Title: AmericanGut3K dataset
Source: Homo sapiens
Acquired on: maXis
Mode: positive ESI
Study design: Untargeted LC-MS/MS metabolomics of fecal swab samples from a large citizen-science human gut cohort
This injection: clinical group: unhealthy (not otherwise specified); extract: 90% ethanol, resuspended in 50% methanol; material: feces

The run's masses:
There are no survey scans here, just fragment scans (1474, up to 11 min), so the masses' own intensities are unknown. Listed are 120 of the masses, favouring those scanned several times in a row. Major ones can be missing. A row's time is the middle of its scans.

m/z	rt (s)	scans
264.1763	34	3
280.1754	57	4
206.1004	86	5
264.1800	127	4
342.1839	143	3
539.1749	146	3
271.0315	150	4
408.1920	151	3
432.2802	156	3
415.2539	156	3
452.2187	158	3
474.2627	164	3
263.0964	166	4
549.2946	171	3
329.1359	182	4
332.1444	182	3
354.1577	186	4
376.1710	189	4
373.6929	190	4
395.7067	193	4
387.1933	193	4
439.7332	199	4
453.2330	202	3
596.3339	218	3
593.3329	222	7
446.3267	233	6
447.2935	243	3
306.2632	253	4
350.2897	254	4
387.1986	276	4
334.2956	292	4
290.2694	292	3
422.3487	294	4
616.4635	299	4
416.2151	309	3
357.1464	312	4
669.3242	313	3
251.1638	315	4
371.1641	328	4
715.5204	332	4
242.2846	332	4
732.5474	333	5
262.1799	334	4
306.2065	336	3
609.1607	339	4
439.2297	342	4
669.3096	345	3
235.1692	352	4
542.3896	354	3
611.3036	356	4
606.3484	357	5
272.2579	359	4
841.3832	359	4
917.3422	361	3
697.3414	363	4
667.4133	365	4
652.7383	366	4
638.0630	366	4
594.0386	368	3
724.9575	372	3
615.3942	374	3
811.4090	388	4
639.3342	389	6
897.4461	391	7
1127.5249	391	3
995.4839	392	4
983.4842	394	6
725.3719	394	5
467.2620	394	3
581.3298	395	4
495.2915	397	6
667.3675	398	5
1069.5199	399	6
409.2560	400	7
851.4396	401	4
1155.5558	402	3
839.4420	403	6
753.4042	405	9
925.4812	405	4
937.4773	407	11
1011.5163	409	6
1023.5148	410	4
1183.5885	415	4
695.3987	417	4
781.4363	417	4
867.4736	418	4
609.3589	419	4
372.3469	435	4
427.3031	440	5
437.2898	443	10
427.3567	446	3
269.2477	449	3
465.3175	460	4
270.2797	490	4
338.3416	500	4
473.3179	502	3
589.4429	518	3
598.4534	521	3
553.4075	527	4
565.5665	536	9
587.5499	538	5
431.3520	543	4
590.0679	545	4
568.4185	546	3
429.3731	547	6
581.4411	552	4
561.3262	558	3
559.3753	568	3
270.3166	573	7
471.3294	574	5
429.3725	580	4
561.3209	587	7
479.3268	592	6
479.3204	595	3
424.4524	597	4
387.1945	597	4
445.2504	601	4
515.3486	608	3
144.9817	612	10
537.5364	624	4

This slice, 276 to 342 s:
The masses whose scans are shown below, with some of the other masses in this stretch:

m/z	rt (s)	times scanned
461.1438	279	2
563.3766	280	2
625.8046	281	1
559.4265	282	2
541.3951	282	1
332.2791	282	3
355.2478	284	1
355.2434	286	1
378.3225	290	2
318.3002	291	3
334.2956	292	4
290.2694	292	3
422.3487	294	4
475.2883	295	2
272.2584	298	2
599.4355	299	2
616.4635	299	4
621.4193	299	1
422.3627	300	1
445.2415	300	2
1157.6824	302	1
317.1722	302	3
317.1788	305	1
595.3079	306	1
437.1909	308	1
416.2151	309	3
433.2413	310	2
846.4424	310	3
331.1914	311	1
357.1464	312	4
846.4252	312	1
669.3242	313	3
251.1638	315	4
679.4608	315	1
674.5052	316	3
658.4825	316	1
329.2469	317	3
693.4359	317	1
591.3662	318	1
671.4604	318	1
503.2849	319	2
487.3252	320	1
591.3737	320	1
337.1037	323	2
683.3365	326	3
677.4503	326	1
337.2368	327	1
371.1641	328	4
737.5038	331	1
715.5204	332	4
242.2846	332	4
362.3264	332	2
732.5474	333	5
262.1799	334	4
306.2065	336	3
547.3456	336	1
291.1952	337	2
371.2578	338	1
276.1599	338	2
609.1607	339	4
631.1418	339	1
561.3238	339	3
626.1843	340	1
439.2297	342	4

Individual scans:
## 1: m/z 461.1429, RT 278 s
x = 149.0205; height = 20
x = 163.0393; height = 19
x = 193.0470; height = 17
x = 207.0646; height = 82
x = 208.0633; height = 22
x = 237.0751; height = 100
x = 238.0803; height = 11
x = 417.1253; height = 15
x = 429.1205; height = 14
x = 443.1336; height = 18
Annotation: Losses from the precursor: H2O to 443.1336. Tentative composition C23H25O10+. A better scan would help confirm this. Confidence 0.81.

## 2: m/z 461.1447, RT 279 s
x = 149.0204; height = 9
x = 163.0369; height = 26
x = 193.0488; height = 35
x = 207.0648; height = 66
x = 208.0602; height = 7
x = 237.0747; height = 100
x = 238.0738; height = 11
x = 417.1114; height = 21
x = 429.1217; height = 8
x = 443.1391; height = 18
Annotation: Tentative composition C23H25O10+. A better scan would help confirm this. Confidence 0.85.
Possible structures for C23H24O10 [M+H]+ (probability): COCCOC(=O)c1ccc(C(=O)OCCOC(=O)c2ccc(C(=O)OCCO)cc2)cc1 0.14 | something else 0.86

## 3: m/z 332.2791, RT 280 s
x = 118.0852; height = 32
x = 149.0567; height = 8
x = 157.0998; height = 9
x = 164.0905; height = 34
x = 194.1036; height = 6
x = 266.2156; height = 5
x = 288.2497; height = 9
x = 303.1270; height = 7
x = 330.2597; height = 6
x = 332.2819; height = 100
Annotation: Low-mass fragments fit 118.0852 C5H12NO2+. Tentative formulas, best first: C18H38NO4+ 0.37. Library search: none.

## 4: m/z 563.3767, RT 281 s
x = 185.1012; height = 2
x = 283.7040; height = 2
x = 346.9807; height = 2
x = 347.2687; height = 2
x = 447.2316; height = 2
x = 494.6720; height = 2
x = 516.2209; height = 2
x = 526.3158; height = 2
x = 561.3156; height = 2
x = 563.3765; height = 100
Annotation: Tentative composition C27H56NaO10+. Another ion of the same compound would help confirm this.

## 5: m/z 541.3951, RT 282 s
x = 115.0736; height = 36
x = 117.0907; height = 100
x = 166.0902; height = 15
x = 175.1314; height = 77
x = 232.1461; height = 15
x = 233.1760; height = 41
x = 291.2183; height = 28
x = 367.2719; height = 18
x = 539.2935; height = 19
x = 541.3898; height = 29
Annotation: Fragment formulas: 175.1314 C9H19O3+, 117.0907 C6H13O2+. [M+H]+ of C27H56O10, probably PPG (9), CC(O)COC(C)COC(C)COC(C)COC(C)COC(C)COC(C)COC(C)COC(C)CO.

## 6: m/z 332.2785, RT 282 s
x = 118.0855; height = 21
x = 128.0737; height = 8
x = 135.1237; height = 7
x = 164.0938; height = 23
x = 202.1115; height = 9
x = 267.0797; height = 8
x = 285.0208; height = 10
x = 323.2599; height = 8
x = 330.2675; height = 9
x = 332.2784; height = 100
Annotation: Tentative composition C18H38NO4+. A better scan would help confirm this.

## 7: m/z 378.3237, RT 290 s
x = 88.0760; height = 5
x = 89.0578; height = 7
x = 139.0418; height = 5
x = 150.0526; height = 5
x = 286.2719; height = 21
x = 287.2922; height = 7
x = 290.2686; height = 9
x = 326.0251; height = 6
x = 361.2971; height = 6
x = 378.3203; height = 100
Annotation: Losses from the precursor: NH3 to 361.2971. Low-mass fragments fit 88.0760 C4H10NO+. Tentative formulas, best first: C20H44NO5+ 0.09. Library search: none.

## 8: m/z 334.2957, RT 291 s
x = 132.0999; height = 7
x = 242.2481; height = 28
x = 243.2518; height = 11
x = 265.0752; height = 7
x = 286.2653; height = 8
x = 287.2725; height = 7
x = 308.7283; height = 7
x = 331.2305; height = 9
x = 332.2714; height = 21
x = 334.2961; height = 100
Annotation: Tentative composition C18H40NO4+.

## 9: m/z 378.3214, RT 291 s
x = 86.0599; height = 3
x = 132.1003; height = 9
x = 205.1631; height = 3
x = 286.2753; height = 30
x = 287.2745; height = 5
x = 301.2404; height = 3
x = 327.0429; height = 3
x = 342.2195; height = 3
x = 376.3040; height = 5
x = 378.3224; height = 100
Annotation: Low-mass fragments fit 86.0599 C4H8NO+. No formula scored well. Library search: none.

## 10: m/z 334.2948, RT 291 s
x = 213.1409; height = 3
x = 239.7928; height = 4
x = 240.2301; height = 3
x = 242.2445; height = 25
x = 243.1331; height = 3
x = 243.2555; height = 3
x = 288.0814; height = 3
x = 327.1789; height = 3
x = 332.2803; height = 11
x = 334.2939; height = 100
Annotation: Tentative composition C18H40NO4+. A better scan would help confirm this.

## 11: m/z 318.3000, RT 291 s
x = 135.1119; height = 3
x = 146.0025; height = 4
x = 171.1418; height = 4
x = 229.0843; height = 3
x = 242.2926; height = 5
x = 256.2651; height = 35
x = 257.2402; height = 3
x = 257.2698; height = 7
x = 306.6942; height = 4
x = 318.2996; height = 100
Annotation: Tentative composition C18H40NO3+.

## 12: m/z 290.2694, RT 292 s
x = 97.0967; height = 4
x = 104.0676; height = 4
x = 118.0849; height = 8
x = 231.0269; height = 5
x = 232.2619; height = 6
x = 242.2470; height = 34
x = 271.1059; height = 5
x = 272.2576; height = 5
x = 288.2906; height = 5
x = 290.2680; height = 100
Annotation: Losses from the precursor: H2O to 272.2576. Assigned product ions: 272.2576 C16H34NO2+, 242.2470 C15H32NO+. The ion is C16H36NO3+.

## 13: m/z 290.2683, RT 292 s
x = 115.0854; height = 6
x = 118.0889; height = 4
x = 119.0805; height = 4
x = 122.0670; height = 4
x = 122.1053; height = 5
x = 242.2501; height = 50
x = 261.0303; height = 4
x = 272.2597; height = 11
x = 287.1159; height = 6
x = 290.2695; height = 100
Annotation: The ion is C16H36NO3+. A better scan would help confirm this.

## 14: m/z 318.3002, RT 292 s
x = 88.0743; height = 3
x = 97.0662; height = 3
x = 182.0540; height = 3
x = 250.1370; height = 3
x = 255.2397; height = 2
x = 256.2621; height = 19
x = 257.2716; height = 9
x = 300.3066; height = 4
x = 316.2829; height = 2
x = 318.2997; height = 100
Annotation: Ion C18H40NO3+, likely [M+H]+ of C18H39NO3; structure open.

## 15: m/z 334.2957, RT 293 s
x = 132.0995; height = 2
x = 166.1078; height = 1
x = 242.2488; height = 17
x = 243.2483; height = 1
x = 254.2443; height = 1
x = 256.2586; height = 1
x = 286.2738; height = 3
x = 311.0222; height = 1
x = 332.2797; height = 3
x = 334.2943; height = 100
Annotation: Tentative composition C18H40NO4+. A better scan would help confirm this. Confidence 0.81.

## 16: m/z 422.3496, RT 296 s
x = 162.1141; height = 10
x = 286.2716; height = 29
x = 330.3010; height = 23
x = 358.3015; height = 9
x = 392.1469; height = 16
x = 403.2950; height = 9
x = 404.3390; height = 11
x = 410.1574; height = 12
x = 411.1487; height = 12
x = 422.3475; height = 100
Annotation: Losses from the precursor: H2O to 404.3390. No formula scored well. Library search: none.

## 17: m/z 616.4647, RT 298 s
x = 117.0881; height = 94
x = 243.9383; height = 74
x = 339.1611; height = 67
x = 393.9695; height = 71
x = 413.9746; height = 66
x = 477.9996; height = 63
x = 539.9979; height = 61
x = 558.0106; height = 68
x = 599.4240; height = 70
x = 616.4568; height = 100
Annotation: No formula scored well. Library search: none.

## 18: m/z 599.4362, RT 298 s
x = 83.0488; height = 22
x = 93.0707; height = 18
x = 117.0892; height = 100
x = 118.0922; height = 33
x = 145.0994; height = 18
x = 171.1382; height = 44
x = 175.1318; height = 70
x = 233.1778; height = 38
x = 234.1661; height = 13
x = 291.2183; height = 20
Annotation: Peaks explained: 175.1318 C9H19O3+, 171.1382 C10H19O2+, 93.0707 C7H9+, 83.0488 C5H7O+. The ion is C30H63O11+. Much of the strong signal is not assigned to this ion.

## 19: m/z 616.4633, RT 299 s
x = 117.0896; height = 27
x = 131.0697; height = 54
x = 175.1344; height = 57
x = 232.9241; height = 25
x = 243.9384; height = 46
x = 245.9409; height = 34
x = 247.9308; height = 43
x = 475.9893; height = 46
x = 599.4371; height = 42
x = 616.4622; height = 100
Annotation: Losses from the precursor: NH3 to 599.4371. Tentative composition C30H66NO11+. A better scan would help confirm this. Much of the strong signal is not assigned to this ion.

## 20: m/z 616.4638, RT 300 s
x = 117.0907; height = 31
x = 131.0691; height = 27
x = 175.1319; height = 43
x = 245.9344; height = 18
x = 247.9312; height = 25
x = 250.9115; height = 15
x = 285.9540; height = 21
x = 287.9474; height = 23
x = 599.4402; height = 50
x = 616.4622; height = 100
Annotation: Tentative composition C30H66NO11+. A better scan would help confirm this.

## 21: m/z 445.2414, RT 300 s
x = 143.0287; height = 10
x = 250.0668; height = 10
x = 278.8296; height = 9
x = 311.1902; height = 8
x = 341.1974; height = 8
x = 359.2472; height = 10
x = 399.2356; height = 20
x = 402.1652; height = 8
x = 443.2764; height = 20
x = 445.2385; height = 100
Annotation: Losses from the precursor: CH2O2 to 399.2356. Tentative composition C20H38NaO9+. A better scan would help confirm this.

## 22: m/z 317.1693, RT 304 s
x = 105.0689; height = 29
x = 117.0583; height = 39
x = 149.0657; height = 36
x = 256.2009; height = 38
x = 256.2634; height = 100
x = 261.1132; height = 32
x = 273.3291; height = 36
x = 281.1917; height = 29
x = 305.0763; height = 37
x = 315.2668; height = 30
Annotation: Losses from the precursor: HCl to 281.1917. Low-mass fragments fit 105.0689 C8H9+. No formula scored well. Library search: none.

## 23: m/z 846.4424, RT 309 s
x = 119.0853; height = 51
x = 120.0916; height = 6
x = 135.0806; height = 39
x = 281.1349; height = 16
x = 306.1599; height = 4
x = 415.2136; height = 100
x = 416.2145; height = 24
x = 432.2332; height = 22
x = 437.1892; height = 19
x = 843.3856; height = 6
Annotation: Tentative composition C48H64NO12+. Another ion of the same compound would help confirm this. Confidence 0.69.

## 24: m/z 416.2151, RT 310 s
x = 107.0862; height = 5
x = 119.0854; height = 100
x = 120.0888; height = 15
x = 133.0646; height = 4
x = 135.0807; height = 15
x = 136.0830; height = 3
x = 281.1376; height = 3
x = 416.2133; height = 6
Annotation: Low-mass fragments fit 135.0807 C9H11O+, 119.0854 C9H11+, 107.0862 C8H11+. No formula scored well. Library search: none.

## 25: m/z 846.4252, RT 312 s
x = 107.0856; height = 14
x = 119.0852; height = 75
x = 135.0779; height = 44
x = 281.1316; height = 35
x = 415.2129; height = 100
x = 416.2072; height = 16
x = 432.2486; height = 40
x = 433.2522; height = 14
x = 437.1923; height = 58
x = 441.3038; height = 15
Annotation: Low-mass fragments fit 119.0852 C9H11+, 107.0856 C8H11+. No formula scored well. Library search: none.

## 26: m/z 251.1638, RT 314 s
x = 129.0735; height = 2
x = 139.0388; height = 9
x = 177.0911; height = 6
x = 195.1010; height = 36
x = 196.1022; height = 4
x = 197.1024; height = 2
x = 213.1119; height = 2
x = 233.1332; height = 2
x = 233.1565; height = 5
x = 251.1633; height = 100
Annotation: Losses from the precursor: C4H8 to 195.1010. [M+H]+ of C15H22O3; best candidate, uncertain: 3,5-Di-Tert-Butyl-4-Hydroxybenzoic Acid, CC(C)(C)c1cc(C(=O)O)cc(C(C)(C)C)c1O. A better scan would help confirm this. Confidence 0.67.
Possible structures for C15H22O3 [M+H]+ (probability): 3,5-Di-Tert-Butyl-4-Hydroxybenzoic Acid, CC(C)(C)c1cc(C(=O)O)cc(C(C)(C)C)c1O 0.67 | something else 0.33

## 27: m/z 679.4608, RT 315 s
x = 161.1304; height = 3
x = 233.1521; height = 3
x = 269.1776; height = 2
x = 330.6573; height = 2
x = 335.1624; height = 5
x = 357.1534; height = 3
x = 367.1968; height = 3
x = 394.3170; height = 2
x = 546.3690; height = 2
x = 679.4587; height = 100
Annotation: Tentative composition C33H68NaO12+. Another ion of the same compound would help confirm this.

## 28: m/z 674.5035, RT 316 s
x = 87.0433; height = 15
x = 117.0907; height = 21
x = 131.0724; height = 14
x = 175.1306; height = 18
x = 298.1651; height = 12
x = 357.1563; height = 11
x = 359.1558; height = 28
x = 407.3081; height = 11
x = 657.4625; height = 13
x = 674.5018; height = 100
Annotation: The ion is C33H72NO12+. A better scan would help confirm this.

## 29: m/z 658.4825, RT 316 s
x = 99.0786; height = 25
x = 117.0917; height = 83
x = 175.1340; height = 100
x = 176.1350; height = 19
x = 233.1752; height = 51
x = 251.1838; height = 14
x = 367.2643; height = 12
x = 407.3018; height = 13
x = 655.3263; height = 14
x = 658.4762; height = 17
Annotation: Low-mass fragments fit 117.0917 C6H13O2+. No formula scored well. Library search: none.

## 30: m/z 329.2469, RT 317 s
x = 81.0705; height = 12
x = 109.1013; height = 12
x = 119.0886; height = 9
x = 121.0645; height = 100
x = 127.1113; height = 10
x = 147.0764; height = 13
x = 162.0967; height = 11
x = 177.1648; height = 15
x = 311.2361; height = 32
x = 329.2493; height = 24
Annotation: Losses from the precursor: H2O to 311.2361. Peaks explained: 311.2361 C22H31O+, 121.0645 C8H9O+. Ion C22H33O2+, likely [M+H]+ of C22H32O2; structure open. Confidence 0.84.
Possible structures for C22H32O2 [M+H]+ (probability): CC(CO)C1CCC2C3CCC4=CC(=O)C=CC4(C)C3CCC12C 0.32 | CCC1(C)CC(O)C2(C)CCC3c4ccc(OC)cc4CCC3C12 0.09 | COc1ccc2c(c1)CCC1C2CCC2(CC(C)C)C(O)CCC12 0.07 | something else 0.52

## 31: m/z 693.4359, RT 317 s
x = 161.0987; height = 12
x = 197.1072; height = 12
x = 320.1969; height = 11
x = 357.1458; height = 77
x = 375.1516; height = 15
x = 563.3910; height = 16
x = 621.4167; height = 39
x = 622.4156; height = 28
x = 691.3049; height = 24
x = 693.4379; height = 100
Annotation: Tentative composition C33H66NaO13+. Another ion of the same compound would help confirm this.

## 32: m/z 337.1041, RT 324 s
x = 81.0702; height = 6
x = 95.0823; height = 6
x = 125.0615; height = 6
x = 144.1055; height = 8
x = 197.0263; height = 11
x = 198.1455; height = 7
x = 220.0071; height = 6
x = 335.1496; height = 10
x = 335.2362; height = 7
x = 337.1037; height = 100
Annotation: Tentative composition C18H18NaO5+.

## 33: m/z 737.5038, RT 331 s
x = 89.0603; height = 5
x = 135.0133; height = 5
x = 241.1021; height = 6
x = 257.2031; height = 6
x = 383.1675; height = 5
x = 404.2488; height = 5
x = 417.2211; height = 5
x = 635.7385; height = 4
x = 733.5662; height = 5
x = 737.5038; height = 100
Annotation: Tentative composition C36H74NaO13+. Another ion of the same compound would help confirm this.

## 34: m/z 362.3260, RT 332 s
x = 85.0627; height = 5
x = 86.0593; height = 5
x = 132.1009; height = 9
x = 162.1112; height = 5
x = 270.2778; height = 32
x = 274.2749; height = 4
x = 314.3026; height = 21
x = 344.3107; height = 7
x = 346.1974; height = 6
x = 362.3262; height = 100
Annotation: Assigned product ions: 270.2778 C17H36NO+, 162.1112 C7H16NO3+, 132.1009 C6H14NO2+. Tentative composition C20H44NO4+. Confidence 0.82.
Possible structures for C20H43NO4 [M+H]+ (probability): CC(C)CCCCCCCCCCCN(CC(O)CO)CC(O)CO 0.12 | 3-[2,3-dihydroxypropyl(tetradecyl)amino]propane-1,2-diol, CCCCCCCCCCCCCCN(CC(O)CO)CC(O)CO 0.10 | N,N-bis(2-hydroxyethyl)-3-tridecoxypropan-1-amine oxide, CCCCCCCCCCCCCOCCC[N+]([O-])(CCO)CCO 0.09 | CC(C)CCCCCCCCCCOCCC[N+]([O-])(CCO)CCO 0.04 | something else 0.65

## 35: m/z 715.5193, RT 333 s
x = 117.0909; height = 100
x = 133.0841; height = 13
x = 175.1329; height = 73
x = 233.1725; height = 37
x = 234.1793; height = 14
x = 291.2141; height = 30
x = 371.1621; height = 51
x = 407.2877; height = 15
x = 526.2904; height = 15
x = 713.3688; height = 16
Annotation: Tentative composition C36H75O13+. Confidence 0.84.

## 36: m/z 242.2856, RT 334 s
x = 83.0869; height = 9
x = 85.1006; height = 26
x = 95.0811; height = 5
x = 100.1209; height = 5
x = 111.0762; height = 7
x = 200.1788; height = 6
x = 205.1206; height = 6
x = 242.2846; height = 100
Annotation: Tentative composition C16H36N+.

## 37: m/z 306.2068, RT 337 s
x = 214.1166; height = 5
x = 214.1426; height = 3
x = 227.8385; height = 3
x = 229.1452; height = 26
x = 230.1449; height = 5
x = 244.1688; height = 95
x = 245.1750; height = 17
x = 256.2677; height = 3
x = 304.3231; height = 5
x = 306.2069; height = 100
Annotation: Ion C18H28NO3+, likely [M+H]+ of C18H27NO3; structure open. A better scan would help confirm this. Confidence 0.86.
Possible structures for C18H27NO3 [M+H]+ (probability): Droxypropine, CCC(=O)C1(c2ccccc2)CCN(CCOCCO)CC1 0.31 | something else 0.69

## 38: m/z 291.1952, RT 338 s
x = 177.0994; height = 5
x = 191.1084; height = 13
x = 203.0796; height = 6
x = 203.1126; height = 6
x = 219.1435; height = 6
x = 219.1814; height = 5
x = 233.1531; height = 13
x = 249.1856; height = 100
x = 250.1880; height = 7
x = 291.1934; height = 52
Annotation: The ion is C18H27O3+. A better scan would help confirm this. Confidence 0.98.
Possible structures for C18H26O3 [M+H]+ (probability): Octinoxate, CCCCC(CC)COC(=O)C=Cc1ccc(OC)cc1 0.23 | COc1cc(C)c(OC(C)=O)c2c1C(C)CCC2C(C)C 0.03 | something else 0.74

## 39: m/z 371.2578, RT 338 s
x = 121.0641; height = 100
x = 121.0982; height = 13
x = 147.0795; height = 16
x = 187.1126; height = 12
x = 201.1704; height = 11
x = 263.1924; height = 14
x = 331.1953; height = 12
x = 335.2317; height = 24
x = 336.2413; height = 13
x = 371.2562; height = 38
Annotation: Peaks explained: 147.0795 C10H11O+, 121.0641 C8H9O+. Tentative composition C24H35O3+. Confidence 0.88.

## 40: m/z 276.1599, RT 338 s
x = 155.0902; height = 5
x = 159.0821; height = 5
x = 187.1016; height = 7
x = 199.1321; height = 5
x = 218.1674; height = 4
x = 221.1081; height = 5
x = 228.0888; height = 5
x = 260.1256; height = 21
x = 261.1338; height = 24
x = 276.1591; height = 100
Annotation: Tentative composition C16H22NO3+.

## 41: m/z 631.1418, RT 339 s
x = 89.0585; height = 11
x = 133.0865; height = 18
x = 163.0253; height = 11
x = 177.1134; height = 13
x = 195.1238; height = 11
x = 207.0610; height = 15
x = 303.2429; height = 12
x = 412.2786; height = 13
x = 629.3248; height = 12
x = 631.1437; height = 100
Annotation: The ion is C31H28NaO13+. Another ion of the same compound would help confirm this.

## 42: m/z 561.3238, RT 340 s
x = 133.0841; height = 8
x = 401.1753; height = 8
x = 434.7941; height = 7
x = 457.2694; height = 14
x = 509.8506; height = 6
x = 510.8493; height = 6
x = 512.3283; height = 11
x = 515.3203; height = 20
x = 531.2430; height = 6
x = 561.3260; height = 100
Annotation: The ion is C26H50NaO11+. A better scan would help confirm this.

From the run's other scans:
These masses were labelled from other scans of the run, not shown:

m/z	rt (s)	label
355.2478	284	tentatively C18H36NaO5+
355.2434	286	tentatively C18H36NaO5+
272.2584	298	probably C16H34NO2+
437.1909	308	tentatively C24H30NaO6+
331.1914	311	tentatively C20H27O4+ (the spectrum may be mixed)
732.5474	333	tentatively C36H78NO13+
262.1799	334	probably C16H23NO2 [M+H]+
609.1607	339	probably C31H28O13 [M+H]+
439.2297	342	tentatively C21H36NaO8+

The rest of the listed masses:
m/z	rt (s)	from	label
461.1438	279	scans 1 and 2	tentatively C23H25O10+
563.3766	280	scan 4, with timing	probably [M+Na]+ of the molecule that gives 541.3951 (likely PPG (9)), usually a lab contaminant
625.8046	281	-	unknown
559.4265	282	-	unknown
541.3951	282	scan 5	likely PPG (9), C27H56O10 [M+H]+, usually a lab contaminant
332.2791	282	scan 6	tentatively C18H38NO4+
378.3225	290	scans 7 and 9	unknown
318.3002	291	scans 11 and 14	probably C18H39NO3 [M+H]+
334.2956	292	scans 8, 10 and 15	tentatively C18H40NO4+
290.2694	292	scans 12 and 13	probably C16H36NO3+
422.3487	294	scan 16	unknown
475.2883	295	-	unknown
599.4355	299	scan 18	probably C30H63O11+ (the spectrum may be mixed)
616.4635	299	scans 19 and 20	tentatively C30H66NO11+ (the spectrum may be mixed)
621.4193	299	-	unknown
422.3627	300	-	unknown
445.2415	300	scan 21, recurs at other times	tentatively C20H38NaO9+ (perhaps background, or a peak's tail)
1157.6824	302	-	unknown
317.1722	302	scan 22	unknown
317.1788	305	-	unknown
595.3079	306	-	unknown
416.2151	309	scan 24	unknown
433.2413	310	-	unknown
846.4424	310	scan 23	tentatively C48H64NO12+
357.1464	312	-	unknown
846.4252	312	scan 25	unknown
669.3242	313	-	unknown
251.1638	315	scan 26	tentatively 3,5-Di-Tert-Butyl-4-Hydroxybenzoic Acid, C15H22O3 [M+H]+, usually a lab contaminant
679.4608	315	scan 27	tentatively C33H68NaO12+
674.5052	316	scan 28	probably C33H72NO12+
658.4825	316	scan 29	unknown
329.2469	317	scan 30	probably C22H32O2 [M+H]+
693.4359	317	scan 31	tentatively C33H66NaO13+
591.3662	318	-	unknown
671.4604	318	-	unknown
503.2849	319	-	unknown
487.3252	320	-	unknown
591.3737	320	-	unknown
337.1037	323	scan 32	tentatively C18H18NaO5+
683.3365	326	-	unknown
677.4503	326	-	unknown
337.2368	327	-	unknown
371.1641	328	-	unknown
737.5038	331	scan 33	tentatively C36H74NaO13+
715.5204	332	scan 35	tentatively C36H75O13+
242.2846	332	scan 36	tentatively C16H36N+
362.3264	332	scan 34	tentatively C20H44NO4+
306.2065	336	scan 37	probably C18H27NO3 [M+H]+
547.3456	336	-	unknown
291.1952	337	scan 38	probably C18H27O3+
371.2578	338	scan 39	tentatively C24H35O3+
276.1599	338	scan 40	tentatively C16H22NO3+
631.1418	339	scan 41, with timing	probably [M+Na]+ of the molecule that gives 609.1607 (C31H28O13)
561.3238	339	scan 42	probably C26H50NaO11+
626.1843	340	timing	probably [M+NH4]+ of the molecule that gives 609.1607 (C31H28O13)

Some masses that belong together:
- At 282 s, 2 masses probably come from one molecule, likely PPG (9) (C27H56O10), usually a lab contaminant: 541.3951 [M+H]+ and 563.3766 [M+Na]+.
- At 339 s, 3 masses probably come from one molecule, C31H28O13: 609.1607 [M+H]+, 631.1418 [M+Na]+ and 626.1843 [M+NH4]+.